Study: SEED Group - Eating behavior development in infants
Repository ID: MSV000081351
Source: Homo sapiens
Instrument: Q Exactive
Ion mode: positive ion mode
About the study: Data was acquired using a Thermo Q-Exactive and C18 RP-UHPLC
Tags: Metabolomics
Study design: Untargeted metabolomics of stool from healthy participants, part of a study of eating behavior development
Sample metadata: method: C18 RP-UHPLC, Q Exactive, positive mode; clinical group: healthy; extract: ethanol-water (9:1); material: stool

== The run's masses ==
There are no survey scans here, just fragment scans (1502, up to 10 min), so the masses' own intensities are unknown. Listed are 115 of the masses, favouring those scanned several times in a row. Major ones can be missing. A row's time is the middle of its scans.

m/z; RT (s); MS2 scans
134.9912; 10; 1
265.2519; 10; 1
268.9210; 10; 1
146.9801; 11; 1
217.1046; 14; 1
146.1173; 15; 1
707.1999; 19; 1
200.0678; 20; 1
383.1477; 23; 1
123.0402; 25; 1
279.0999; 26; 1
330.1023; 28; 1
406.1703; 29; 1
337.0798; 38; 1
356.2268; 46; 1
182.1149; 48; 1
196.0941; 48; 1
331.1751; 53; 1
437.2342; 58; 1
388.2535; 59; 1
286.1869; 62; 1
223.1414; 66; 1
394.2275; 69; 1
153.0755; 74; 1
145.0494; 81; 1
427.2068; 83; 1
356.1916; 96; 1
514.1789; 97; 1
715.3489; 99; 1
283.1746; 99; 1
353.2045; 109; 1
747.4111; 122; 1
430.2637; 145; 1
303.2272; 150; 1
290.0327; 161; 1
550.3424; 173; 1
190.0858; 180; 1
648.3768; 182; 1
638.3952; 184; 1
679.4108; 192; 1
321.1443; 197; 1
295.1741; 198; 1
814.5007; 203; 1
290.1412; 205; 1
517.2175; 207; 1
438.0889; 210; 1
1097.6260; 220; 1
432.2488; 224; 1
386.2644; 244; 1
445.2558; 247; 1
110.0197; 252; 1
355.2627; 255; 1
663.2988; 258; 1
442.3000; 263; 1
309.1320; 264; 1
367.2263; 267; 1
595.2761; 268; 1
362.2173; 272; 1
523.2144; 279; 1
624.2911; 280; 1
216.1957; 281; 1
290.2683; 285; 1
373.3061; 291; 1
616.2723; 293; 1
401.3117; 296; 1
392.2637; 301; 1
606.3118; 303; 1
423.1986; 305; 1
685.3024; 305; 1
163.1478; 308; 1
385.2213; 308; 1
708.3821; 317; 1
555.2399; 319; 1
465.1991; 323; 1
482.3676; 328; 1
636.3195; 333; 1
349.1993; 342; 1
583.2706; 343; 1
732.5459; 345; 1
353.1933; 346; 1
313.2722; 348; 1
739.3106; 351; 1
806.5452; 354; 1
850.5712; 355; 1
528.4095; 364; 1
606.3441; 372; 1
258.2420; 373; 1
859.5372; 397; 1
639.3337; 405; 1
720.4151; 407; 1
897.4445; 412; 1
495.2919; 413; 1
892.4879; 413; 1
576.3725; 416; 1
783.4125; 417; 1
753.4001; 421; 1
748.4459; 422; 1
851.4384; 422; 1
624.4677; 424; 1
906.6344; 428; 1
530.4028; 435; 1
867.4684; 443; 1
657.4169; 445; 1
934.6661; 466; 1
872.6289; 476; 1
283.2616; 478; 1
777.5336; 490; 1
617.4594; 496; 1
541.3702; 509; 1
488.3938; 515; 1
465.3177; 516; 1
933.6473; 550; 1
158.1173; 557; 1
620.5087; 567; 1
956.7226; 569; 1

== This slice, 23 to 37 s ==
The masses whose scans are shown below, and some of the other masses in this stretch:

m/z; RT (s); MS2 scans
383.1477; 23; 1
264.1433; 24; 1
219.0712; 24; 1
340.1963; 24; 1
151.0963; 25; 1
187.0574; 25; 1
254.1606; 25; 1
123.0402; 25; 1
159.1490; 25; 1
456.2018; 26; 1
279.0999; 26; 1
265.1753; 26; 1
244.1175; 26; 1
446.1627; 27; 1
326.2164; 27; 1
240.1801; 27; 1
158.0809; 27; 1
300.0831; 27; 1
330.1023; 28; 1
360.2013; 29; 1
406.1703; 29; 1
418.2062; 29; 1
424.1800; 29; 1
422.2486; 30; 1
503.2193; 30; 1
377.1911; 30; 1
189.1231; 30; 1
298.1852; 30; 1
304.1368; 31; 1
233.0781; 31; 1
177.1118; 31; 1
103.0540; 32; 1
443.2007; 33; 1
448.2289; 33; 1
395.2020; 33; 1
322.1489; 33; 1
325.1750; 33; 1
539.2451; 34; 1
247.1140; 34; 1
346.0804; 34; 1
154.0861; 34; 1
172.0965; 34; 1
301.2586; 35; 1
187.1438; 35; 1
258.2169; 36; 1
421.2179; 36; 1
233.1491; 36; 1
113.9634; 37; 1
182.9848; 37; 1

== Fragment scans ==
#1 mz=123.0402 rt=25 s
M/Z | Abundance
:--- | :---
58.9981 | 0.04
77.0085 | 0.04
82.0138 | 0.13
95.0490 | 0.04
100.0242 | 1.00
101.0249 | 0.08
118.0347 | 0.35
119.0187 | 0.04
Likely magnesium adduct ion: MgC4H7N2O+.

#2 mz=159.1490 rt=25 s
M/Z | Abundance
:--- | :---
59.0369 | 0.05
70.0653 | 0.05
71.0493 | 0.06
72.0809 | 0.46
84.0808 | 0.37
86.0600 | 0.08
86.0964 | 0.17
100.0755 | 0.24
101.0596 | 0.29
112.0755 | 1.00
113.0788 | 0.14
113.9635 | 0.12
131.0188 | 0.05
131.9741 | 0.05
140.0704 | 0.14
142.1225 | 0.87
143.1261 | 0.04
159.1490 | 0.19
Likely formula C8H18N2O ([M+H]+, ion C8H19N2O+).
Peaks:
  m/z 70.0653 C4H8N+ loss of C4H11NO
  m/z 71.0493 C4H7O+ loss of C4H12N2
  m/z 72.0809 C4H10N+ loss of C4H9NO
  m/z 84.0808 C5H10N+ loss of C3H9NO
  m/z 86.0600 C4H8NO+ loss of C4H11N
  m/z 86.0964 C5H12N+ loss of C3H7NO
  m/z 100.0755 C5H10NO+ loss of C3H9N
  m/z 142.1225 C8H16NO+ loss of NH3
  m/z 159.1490 precursor

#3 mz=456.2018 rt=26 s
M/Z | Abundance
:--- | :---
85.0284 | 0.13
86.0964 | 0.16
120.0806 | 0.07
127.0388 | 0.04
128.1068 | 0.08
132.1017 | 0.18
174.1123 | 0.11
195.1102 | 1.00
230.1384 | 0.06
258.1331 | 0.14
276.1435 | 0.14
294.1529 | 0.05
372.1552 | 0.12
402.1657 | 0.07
Ranked ion formulas (unconfirmed): C25H30NO7+ 0.62. Under C25H30NO7+: assigned product ions: 276.1435 C12H22NO6+, 258.1331 C12H20NO5+, 230.1384 C11H20NO4+, 174.1123 C8H16NO3+, 132.1017 C6H14NO2+, 128.1068 C7H14NO+, 127.0388 C6H7O3+, 120.0806 C8H10N+, 86.0964 C5H12N+, 85.0284 C4H5O2+.

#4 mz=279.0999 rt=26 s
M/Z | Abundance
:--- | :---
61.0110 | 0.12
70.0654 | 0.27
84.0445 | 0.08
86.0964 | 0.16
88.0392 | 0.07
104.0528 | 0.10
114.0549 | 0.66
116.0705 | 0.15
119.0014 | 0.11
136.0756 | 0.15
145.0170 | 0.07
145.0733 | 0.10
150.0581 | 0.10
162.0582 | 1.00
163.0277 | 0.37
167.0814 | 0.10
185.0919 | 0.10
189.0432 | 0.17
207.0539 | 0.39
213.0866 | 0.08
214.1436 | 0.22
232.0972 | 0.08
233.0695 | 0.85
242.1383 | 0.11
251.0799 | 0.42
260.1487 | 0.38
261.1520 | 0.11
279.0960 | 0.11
Ion formula probably C10H19N2O5S+.

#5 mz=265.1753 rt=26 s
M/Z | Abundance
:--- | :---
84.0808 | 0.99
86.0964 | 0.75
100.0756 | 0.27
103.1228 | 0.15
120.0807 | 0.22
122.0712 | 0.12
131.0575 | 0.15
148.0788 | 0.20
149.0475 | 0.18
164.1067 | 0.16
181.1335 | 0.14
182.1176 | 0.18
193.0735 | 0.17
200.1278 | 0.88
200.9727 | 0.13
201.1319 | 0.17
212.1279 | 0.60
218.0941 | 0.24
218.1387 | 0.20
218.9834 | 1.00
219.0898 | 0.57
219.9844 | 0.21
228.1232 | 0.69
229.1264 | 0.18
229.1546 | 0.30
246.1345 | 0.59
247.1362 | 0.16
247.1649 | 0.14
Likely formula C11H24N2O5 ([M+H]+, ion C11H25N2O5+).
Ranked candidates for C11H24N2O5 [M+H]+:
  NCCCCCNCC(=O)C(O)C(O)C(O)CO (in silico), p=0.11
  NCCCCCNC(C=O)C(O)C(O)C(O)CO (in silico), p=0.03
  not listed, p=0.86
Peaks:
  m/z 84.0808 C5H10N+
  m/z 86.0964 C5H12N+
  m/z 100.0756 C5H10NO+
  m/z 103.1228 C5H15N2+
  m/z 120.0807 C8H10N+
  m/z 164.1067 C10H14NO+
  m/z 181.1335 C10H17N2O+
  m/z 182.1176 C10H16NO2+
  m/z 200.1278 C10H18NO3+
  m/z 212.1279 C11H18NO3+ loss of 2 H2O + NH3
  m/z 218.1387 C10H20NO4+ loss of CH5NO
  m/z 229.1546 C11H21N2O3+ loss of 2 H2O
  m/z 247.1649 C11H23N2O4+ loss of H2O

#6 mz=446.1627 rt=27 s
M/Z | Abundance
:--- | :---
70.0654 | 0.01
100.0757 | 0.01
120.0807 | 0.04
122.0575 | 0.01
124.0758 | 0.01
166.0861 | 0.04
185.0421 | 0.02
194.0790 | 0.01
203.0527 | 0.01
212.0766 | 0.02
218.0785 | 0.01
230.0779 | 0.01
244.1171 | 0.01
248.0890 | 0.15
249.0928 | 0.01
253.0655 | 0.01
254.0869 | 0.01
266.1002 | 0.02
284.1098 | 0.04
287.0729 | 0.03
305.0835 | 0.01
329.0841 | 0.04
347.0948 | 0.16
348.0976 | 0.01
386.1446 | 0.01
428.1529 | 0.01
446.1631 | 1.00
Likely formula C17H29NO11 ([M+Na]+, ion C17H29NNaO11+). Likely class: Organooxygen compounds.
Peaks:
  m/z 70.0654 C4H8N+
  m/z 100.0757 C5H10NO+
  m/z 120.0807 C8H10N+
  m/z 122.0575 C5H9NNaO+
  m/z 124.0758 C7H10NO+
  m/z 166.0861 C9H12NO2+
  m/z 185.0421 C6H10NaO5+
  m/z 194.0790 C8H13NNaO3+
  m/z 203.0527 C6H12NaO6+
  m/z 212.0766 C6H14NO7+
  m/z 218.0785 C10H13NNaO3+
  m/z 244.1171 C11H18NO5+
  m/z 248.0890 C11H15NNaO4+
  m/z 254.0869 C8H16NO8+
  m/z 266.1002 C11H17NNaO5+
  m/z 284.1098 C11H19NNaO6+
  m/z 287.0729 C10H16NaO8+
  m/z 305.0835 C10H18NaO9+
  m/z 329.0841 C12H18NaO9+
  m/z 347.0948 C12H20NaO10+ loss of C5H9NO
  m/z 386.1446 C17H24NO9+
  m/z 428.1529 C17H27NNaO10+ loss of H2O
  m/z 446.1631 precursor

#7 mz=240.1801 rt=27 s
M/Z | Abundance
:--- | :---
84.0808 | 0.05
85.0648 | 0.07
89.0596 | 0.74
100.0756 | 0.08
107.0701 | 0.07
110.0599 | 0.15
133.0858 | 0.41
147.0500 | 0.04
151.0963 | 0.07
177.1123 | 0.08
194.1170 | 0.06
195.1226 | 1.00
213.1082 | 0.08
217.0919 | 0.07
Likely 3,6,9,12-Tetraoxatetradecan-1-ol, CCOCCOCCOCCOCCO (C10H22O5, [M+NH4]+). Likely class: Organooxygen compounds.
Ranked candidates for C10H22O5 [M+NH4]+:
  3,6,9,12-Tetraoxatetradecan-1-ol, CCOCCOCCOCCOCCO, p=0.70
  not listed, p=0.30
Peaks:
  m/z 85.0648 C5H9O+
  m/z 89.0596 C4H9O2+
  m/z 107.0701 C4H11O3+ (piece *OCCOCCO)
  m/z 151.0963 C6H15O4+ (piece *OCCOCCOCCO)
  m/z 177.1123 C8H17O4+
  m/z 195.1226 C8H19O5+ loss of C2H7N

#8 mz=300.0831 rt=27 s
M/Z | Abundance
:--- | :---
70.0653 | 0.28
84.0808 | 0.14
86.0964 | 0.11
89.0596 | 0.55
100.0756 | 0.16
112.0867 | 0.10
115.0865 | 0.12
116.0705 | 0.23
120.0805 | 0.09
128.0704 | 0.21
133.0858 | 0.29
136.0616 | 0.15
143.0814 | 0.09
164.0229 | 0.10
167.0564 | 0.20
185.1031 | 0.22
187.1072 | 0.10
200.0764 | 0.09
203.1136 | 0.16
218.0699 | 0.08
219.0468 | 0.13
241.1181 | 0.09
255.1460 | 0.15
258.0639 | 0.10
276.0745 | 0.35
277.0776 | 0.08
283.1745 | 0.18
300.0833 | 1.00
Small ions: 143.0814 C6H11N2O2+, 136.0616 C5H6N5+, 128.0704 C6H10NO2+, 120.0805 C8H10N+, 116.0705 C5H10NO2+, 115.0865 C5H11N2O+, 112.0867 C5H10N3+, 100.0756 C5H10NO+, 89.0596 C4H9O2+, 86.0964 C5H12N+, 84.0808 C5H10N+, 70.0653 C4H8N+. Commonly read as 136.0616 (protonated adenine), 120.0805 (phenylalanine immonium), 89.0596 (polyethylene glycol unit), though other structures fit.

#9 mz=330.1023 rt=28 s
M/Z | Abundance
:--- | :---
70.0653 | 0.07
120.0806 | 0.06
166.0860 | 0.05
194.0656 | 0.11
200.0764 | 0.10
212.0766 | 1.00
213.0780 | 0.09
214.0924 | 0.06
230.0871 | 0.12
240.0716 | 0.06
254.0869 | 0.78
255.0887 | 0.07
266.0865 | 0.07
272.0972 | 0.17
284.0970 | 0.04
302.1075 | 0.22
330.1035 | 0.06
Mass differences fit CO to 302.1075. Small ions: 120.0806 C8H10N+, 70.0653 C4H8N+.

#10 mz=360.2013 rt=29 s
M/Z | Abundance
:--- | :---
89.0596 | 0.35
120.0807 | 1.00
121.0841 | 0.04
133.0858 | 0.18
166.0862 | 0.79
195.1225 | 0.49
Ranked ion formulas (unconfirmed): C17H30NO7+ 0.87. Under C17H30NO7+: fragments: 195.1225 C8H19O5+, 166.0862 C9H12NO2+, 89.0596 C4H9O2+.

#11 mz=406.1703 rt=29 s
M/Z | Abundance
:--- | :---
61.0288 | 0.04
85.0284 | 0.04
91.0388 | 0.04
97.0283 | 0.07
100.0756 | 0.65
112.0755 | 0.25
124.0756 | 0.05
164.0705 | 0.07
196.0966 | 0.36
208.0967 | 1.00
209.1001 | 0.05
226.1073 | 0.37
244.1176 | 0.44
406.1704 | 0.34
The ion is C17H28NO10+. Likely class: Organooxygen compounds.
Peaks:
  m/z 61.0288 C2H5O2+
  m/z 85.0284 C4H5O2+
  m/z 91.0388 C3H7O3+
  m/z 97.0283 C5H5O2+
  m/z 100.0756 C5H10NO+
  m/z 112.0755 C6H10NO+
  m/z 124.0756 C7H10NO+
  m/z 164.0705 C9H10NO2+
  m/z 196.0966 C10H14NO3+
  m/z 208.0967 C11H14NO3+
  m/z 226.1073 C11H16NO4+
  m/z 244.1176 C11H18NO5+
  m/z 406.1704 precursor

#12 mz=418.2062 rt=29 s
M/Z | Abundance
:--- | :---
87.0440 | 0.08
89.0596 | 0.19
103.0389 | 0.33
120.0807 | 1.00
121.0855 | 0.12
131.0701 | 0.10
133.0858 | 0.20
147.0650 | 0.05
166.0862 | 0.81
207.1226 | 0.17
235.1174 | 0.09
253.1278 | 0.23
Ranked ion formulas (unconfirmed): C19H32NO9+ 0.85. Top candidate: [M+NH4]+ of C19H28O9. Under C19H32NO9+: peaks explained: 253.1278 C10H21O7+, 235.1174 C10H19O6+, 207.1226 C9H19O5+, 166.0862 C9H12NO2+, 147.0650 C6H11O4+, 131.0701 C6H11O3+, 103.0389 C4H7O3+, 89.0596 C4H9O2+, 87.0440 C4H7O2+.

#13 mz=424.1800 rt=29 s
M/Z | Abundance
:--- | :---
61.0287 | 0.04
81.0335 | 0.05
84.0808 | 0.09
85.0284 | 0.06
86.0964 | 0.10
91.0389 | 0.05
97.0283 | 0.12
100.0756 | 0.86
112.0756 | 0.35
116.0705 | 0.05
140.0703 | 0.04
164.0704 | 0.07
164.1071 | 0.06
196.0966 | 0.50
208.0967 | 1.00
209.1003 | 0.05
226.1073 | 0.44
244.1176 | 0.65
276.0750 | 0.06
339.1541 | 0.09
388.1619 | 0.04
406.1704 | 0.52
Elutes with scan 6, and together they fit one molecule, C17H29NO11, as [M+Na]+ there and [M+H]+ here. So this ion is probably C17H30NO11+.
Peaks:
  m/z 61.0287 C2H5O2+
  m/z 81.0335 C5H5O+
  m/z 84.0808 C5H10N+
  m/z 85.0284 C4H5O2+
  m/z 86.0964 C5H12N+
  m/z 91.0389 C3H7O3+
  m/z 97.0283 C5H5O2+
  m/z 100.0756 C5H10NO+
  m/z 112.0756 C6H10NO+
  m/z 116.0705 C5H10NO2+
  m/z 140.0703 C7H10NO2+
  m/z 164.0704 C9H10NO2+
  m/z 164.1071 C10H14NO+
  m/z 196.0966 C10H14NO3+
  m/z 208.0967 C11H14NO3+
  m/z 226.1073 C11H16NO4+
  m/z 244.1176 C11H18NO5+
  m/z 406.1704 C17H28NO10+ loss of H2O

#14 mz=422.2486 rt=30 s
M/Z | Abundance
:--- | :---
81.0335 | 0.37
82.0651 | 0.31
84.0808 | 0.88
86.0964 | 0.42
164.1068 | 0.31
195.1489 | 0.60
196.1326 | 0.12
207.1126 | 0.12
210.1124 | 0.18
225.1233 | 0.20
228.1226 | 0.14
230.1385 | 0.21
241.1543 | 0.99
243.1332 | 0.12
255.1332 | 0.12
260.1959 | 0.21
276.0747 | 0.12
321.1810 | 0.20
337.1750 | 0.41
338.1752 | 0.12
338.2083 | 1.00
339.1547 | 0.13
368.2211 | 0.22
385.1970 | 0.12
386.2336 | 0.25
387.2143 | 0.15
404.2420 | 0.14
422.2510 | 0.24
Likely formula C18H35N3O8 ([M+H]+, ion C18H36N3O8+). Likely class: Carboxylic acids and derivatives.
Peaks:
  m/z 81.0335 C5H5O+
  m/z 82.0651 C5H8N+
  m/z 84.0808 C5H10N+
  m/z 86.0964 C5H12N+
  m/z 164.1068 C10H14NO+
  m/z 195.1489 C11H19N2O+
  m/z 196.1326 C11H18NO2+
  m/z 207.1126 C11H15N2O2+
  m/z 210.1124 C11H16NO3+
  m/z 225.1233 C11H17N2O3+
  m/z 228.1226 C11H18NO4+
  m/z 230.1385 C11H20NO4+
  m/z 241.1543 C12H21N2O3+
  m/z 243.1332 C11H19N2O4+
  m/z 260.1959 C12H26N3O3+
  m/z 321.1810 C17H25N2O4+
  m/z 337.1750 C17H25N2O5+
  m/z 338.2083 C17H28N3O4+
  m/z 422.2510 precursor

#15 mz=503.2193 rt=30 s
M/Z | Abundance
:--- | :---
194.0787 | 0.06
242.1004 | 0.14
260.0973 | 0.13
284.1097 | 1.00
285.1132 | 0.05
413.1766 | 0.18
Ranked ion formulas (unconfirmed): C20H36N2NaO11+ 0.23.

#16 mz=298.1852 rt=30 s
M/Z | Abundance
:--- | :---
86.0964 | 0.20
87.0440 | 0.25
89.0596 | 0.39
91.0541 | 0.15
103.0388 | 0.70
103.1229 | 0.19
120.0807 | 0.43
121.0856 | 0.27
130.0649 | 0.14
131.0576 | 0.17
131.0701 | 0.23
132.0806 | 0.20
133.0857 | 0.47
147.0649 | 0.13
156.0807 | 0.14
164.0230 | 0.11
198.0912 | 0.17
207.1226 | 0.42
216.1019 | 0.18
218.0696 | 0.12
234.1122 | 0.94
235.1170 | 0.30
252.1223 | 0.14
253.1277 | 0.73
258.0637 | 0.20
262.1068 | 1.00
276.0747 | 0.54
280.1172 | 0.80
The ion is C12H28NO7+. This scan alone may not settle the call.
Peaks:
  m/z 87.0440 C4H7O2+
  m/z 89.0596 C4H9O2+
  m/z 91.0541 C7H7+
  m/z 103.0388 C4H7O3+
  m/z 121.0856 C5H13O3+
  m/z 131.0701 C6H11O3+
  m/z 147.0649 C6H11O4+
  m/z 156.0807 C11H10N+
  m/z 207.1226 C9H19O5+ loss of C3H9NO2
  m/z 253.1277 C10H21O7+ loss of C2H7N

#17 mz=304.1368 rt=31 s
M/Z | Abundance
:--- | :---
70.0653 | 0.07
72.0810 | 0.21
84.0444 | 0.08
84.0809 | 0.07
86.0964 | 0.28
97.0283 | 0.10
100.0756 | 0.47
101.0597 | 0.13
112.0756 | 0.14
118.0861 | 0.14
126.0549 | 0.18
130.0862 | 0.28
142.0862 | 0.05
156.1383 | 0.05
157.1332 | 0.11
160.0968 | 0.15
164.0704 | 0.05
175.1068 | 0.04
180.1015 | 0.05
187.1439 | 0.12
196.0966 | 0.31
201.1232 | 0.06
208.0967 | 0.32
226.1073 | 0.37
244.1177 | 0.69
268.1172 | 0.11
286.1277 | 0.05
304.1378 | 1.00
Ion formula probably C13H22NO7+.
Peaks:
  m/z 70.0653 C4H8N+
  m/z 72.0810 C4H10N+
  m/z 84.0444 C4H6NO+
  m/z 84.0809 C5H10N+
  m/z 86.0964 C5H12N+
  m/z 97.0283 C5H5O2+
  m/z 100.0756 C5H10NO+
  m/z 101.0597 C5H9O2+
  m/z 112.0756 C6H10NO+
  m/z 118.0861 C5H12NO2+
  m/z 126.0549 C6H8NO2+
  m/z 130.0862 C6H12NO2+
  m/z 142.0862 C7H12NO2+
  m/z 156.1383 C9H18NO+
  m/z 160.0968 C7H14NO3+
  m/z 164.0704 C9H10NO2+
  m/z 180.1015 C10H14NO2+
  m/z 196.0966 C10H14NO3+
  m/z 208.0967 C11H14NO3+
  m/z 226.1073 C11H16NO4+ loss of C2H6O3
  m/z 244.1177 C11H18NO5+ loss of C2H4O2
  m/z 268.1172 C13H18NO5+ loss of 2 H2O
  m/z 286.1277 C13H20NO6+ loss of H2O
  m/z 304.1378 precursor

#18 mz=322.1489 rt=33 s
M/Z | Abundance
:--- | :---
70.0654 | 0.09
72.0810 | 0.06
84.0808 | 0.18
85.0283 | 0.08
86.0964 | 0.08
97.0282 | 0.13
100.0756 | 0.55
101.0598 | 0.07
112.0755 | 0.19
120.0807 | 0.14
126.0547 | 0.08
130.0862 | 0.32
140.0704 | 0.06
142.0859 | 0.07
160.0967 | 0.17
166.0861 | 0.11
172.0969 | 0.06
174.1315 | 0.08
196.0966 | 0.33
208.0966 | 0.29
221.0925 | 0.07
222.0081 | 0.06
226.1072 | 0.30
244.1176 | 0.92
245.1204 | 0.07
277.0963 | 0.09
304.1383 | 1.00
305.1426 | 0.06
Likely formula C13H23NO8 ([M+H]+, ion C13H24NO8+).
Peaks:
  m/z 70.0654 C4H8N+
  m/z 72.0810 C4H10N+
  m/z 84.0808 C5H10N+
  m/z 85.0283 C4H5O2+
  m/z 86.0964 C5H12N+
  m/z 97.0282 C5H5O2+
  m/z 100.0756 C5H10NO+
  m/z 101.0598 C5H9O2+
  m/z 112.0755 C6H10NO+
  m/z 120.0807 C8H10N+
  m/z 126.0547 C6H8NO2+
  m/z 130.0862 C6H12NO2+
  m/z 140.0704 C7H10NO2+
  m/z 142.0859 C7H12NO2+
  m/z 160.0967 C7H14NO3+
  m/z 166.0861 C9H12NO2+
  m/z 172.0969 C8H14NO3+
  m/z 196.0966 C10H14NO3+
  m/z 208.0966 C11H14NO3+
  m/z 226.1072 C11H16NO4+
  m/z 244.1176 C11H18NO5+ loss of C2H6O3
  m/z 304.1383 C13H22NO7+ loss of H2O

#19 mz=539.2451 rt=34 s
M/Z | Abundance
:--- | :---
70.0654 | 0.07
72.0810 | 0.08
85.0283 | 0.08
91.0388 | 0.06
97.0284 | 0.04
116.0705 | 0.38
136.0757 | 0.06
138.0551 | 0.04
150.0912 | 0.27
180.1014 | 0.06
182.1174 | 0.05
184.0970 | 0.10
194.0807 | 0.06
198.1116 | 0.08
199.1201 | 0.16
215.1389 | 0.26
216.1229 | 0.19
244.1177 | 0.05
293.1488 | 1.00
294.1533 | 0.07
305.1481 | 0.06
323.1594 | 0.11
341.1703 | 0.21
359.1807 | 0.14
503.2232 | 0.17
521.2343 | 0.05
Likely formula C22H38N2O13 ([M+H]+, ion C22H39N2O13+).
Peaks:
  m/z 70.0654 C4H8N+
  m/z 72.0810 C4H10N+
  m/z 85.0283 C4H5O2+
  m/z 91.0388 C3H7O3+
  m/z 97.0284 C5H5O2+
  m/z 116.0705 C5H10NO2+
  m/z 136.0757 C8H10NO+
  m/z 138.0551 C7H8NO2+
  m/z 150.0912 C9H12NO+
  m/z 180.1014 C10H14NO2+
  m/z 182.1174 C10H16NO2+
  m/z 184.0970 C9H14NO3+
  m/z 194.0807 C10H12NO3+
  m/z 198.1116 C10H16NO3+
  m/z 215.1389 C10H19N2O3+
  m/z 216.1229 C10H18NO4+
  m/z 244.1177 C11H18NO5+
  m/z 293.1488 C15H21N2O4+
  m/z 341.1703 C16H25N2O6+
  m/z 359.1807 C16H27N2O7+
  m/z 503.2232 C22H35N2O11+ loss of 2 H2O
  m/z 521.2343 C22H37N2O12+ loss of H2O

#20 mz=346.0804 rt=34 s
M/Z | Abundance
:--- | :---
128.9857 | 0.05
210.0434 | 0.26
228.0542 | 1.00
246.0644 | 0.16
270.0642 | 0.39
Unknown.

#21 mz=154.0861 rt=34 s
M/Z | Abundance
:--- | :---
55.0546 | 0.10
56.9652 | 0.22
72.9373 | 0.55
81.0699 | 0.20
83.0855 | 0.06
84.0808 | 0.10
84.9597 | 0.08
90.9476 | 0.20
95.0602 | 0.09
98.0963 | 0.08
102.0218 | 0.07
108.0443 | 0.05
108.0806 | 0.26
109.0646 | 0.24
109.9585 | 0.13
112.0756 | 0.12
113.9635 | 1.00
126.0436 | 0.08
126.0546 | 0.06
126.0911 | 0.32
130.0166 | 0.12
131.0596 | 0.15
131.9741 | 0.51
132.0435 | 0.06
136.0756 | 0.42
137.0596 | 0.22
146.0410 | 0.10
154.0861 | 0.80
The ion is C8H12NO2+. This scan alone may not settle the call. Some main peaks are unassigned, so the spectrum may be mixed.

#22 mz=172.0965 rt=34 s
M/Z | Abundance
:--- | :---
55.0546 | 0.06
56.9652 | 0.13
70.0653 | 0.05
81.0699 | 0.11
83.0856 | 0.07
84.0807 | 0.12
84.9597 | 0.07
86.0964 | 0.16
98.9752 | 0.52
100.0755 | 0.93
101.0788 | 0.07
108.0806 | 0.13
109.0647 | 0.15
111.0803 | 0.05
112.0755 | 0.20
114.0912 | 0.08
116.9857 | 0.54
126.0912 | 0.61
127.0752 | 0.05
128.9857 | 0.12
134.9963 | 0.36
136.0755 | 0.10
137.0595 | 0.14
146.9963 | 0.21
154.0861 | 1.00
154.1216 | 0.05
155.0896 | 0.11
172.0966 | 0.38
Likely formula C8H13NO3 ([M+H]+, ion C8H14NO3+).
Ranked candidates for C8H13NO3 [M+H]+:
  CC1(O)C(=O)N2CCCC2C1O, p=0.08
  Crotanecine, OCC1=CCN2CC(O)C(O)C12, p=0.06
  not listed, p=0.86
Peaks:
  m/z 55.0546 C4H7+
  m/z 70.0653 C4H8N+
  m/z 81.0699 C6H9+ loss of C2H5NO3
  m/z 83.0856 C6H11+ loss of C2H3NO3
  m/z 84.0807 C5H10N+ loss of C3H4O3
  m/z 86.0964 C5H12N+ loss of C3H2O3
  m/z 100.0755 C5H10NO+ loss of C3H4O2
  m/z 108.0806 C7H10N+ loss of CH2O2 + H2O
  m/z 109.0647 C7H9O+ loss of CH5NO2
  m/z 111.0803 C7H11O+ loss of CH3NO2
  m/z 112.0755 C6H10NO+ loss of C2H4O2
  m/z 114.0912 C6H12NO+ loss of C2H2O2
  m/z 126.0912 C7H12NO+ loss of CH2O2
  m/z 127.0752 C7H11O2+ loss of CH3NO
  m/z 136.0755 C8H10NO+ loss of 2 H2O
  m/z 137.0595 C8H9O2+ loss of H2O + NH3
  m/z 154.0861 C8H12NO2+ loss of H2O
  m/z 172.0966 precursor

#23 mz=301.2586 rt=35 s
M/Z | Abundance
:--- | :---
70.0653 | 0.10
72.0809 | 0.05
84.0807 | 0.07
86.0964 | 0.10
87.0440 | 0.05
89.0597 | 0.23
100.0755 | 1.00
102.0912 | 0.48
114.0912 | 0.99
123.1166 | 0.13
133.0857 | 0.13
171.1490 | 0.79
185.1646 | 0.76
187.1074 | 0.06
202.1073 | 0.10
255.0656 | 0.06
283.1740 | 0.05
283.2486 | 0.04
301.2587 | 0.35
Likely formula C15H32N4O2 ([M+H]+, ion C15H33N4O2+).
Peaks:
  m/z 70.0653 C4H8N+
  m/z 72.0809 C4H10N+
  m/z 84.0807 C5H10N+
  m/z 86.0964 C5H12N+
  m/z 87.0440 C4H7O2+
  m/z 100.0755 C5H10NO+
  m/z 102.0912 C5H12NO+
  m/z 114.0912 C6H12NO+
  m/z 123.1166 C9H15+
  m/z 171.1490 C9H19N2O+
  m/z 185.1646 C10H21N2O+
  m/z 283.2486 C15H31N4O+ loss of H2O
  m/z 301.2587 precursor

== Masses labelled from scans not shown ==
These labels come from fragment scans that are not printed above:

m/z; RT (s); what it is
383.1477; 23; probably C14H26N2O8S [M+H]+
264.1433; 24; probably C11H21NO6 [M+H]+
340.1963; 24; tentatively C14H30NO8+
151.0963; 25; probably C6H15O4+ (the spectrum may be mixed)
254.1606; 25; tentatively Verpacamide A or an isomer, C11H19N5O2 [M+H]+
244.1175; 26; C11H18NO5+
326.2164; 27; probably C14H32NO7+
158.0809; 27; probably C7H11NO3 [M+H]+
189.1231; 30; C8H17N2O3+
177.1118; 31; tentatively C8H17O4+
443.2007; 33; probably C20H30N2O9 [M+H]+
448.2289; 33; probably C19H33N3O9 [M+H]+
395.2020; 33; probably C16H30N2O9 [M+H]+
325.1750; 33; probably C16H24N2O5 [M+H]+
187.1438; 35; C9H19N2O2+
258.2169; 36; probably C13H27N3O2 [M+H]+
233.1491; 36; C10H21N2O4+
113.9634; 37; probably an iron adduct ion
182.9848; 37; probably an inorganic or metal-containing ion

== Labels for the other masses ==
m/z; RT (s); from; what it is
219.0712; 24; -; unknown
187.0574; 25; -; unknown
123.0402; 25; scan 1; probably a magnesium adduct ion
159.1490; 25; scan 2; probably C8H18N2O [M+H]+
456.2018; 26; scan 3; unknown
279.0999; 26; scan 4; tentatively C10H19N2O5S+
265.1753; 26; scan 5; probably C11H24N2O5 [M+H]+
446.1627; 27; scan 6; probably C17H29NO11 [M+Na]+
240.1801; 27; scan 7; likely 3,6,9,12-Tetraoxatetradecan-1-ol, C10H22O5 [M+NH4]+, usually a lab contaminant
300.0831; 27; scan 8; unknown
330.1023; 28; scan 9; unknown
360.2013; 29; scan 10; unknown
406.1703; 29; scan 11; C17H28NO10+
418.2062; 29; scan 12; unknown
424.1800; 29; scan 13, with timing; probably [M+H]+ of the molecule that gives 446.1627 (C17H29NO11)
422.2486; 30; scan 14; probably C18H35N3O8 [M+H]+
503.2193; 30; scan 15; unknown
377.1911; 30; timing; probably [M+H-H2O]+ of the molecule that gives 395.2020 (C16H30N2O9)
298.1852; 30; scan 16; probably C12H28NO7+
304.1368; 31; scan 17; tentatively C13H22NO7+
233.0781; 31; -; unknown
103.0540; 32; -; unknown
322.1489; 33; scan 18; probably C13H23NO8 [M+H]+
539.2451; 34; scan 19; probably C22H38N2O13 [M+H]+
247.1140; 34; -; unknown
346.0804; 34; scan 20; unknown
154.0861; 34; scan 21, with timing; probably [M+H-H2O]+ of the molecule that gives 172.0965 (C8H13NO3)
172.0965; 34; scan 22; probably C8H13NO3 [M+H]+
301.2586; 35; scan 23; probably C15H32N4O2 [M+H]+
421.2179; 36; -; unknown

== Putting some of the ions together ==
- At 27 s, 2 masses probably come from one molecule, C17H29NO11: 446.1627 [M+Na]+ and 424.1800 [M+H]+.
- At 33 s, 2 masses probably come from one molecule, C16H30N2O9: 395.2020 [M+H]+ and 377.1911 [M+H-H2O]+.
- At 34 s, 2 masses probably come from one molecule, C8H13NO3: 172.0965 [M+H]+ and 154.0861 [M+H-H2O]+.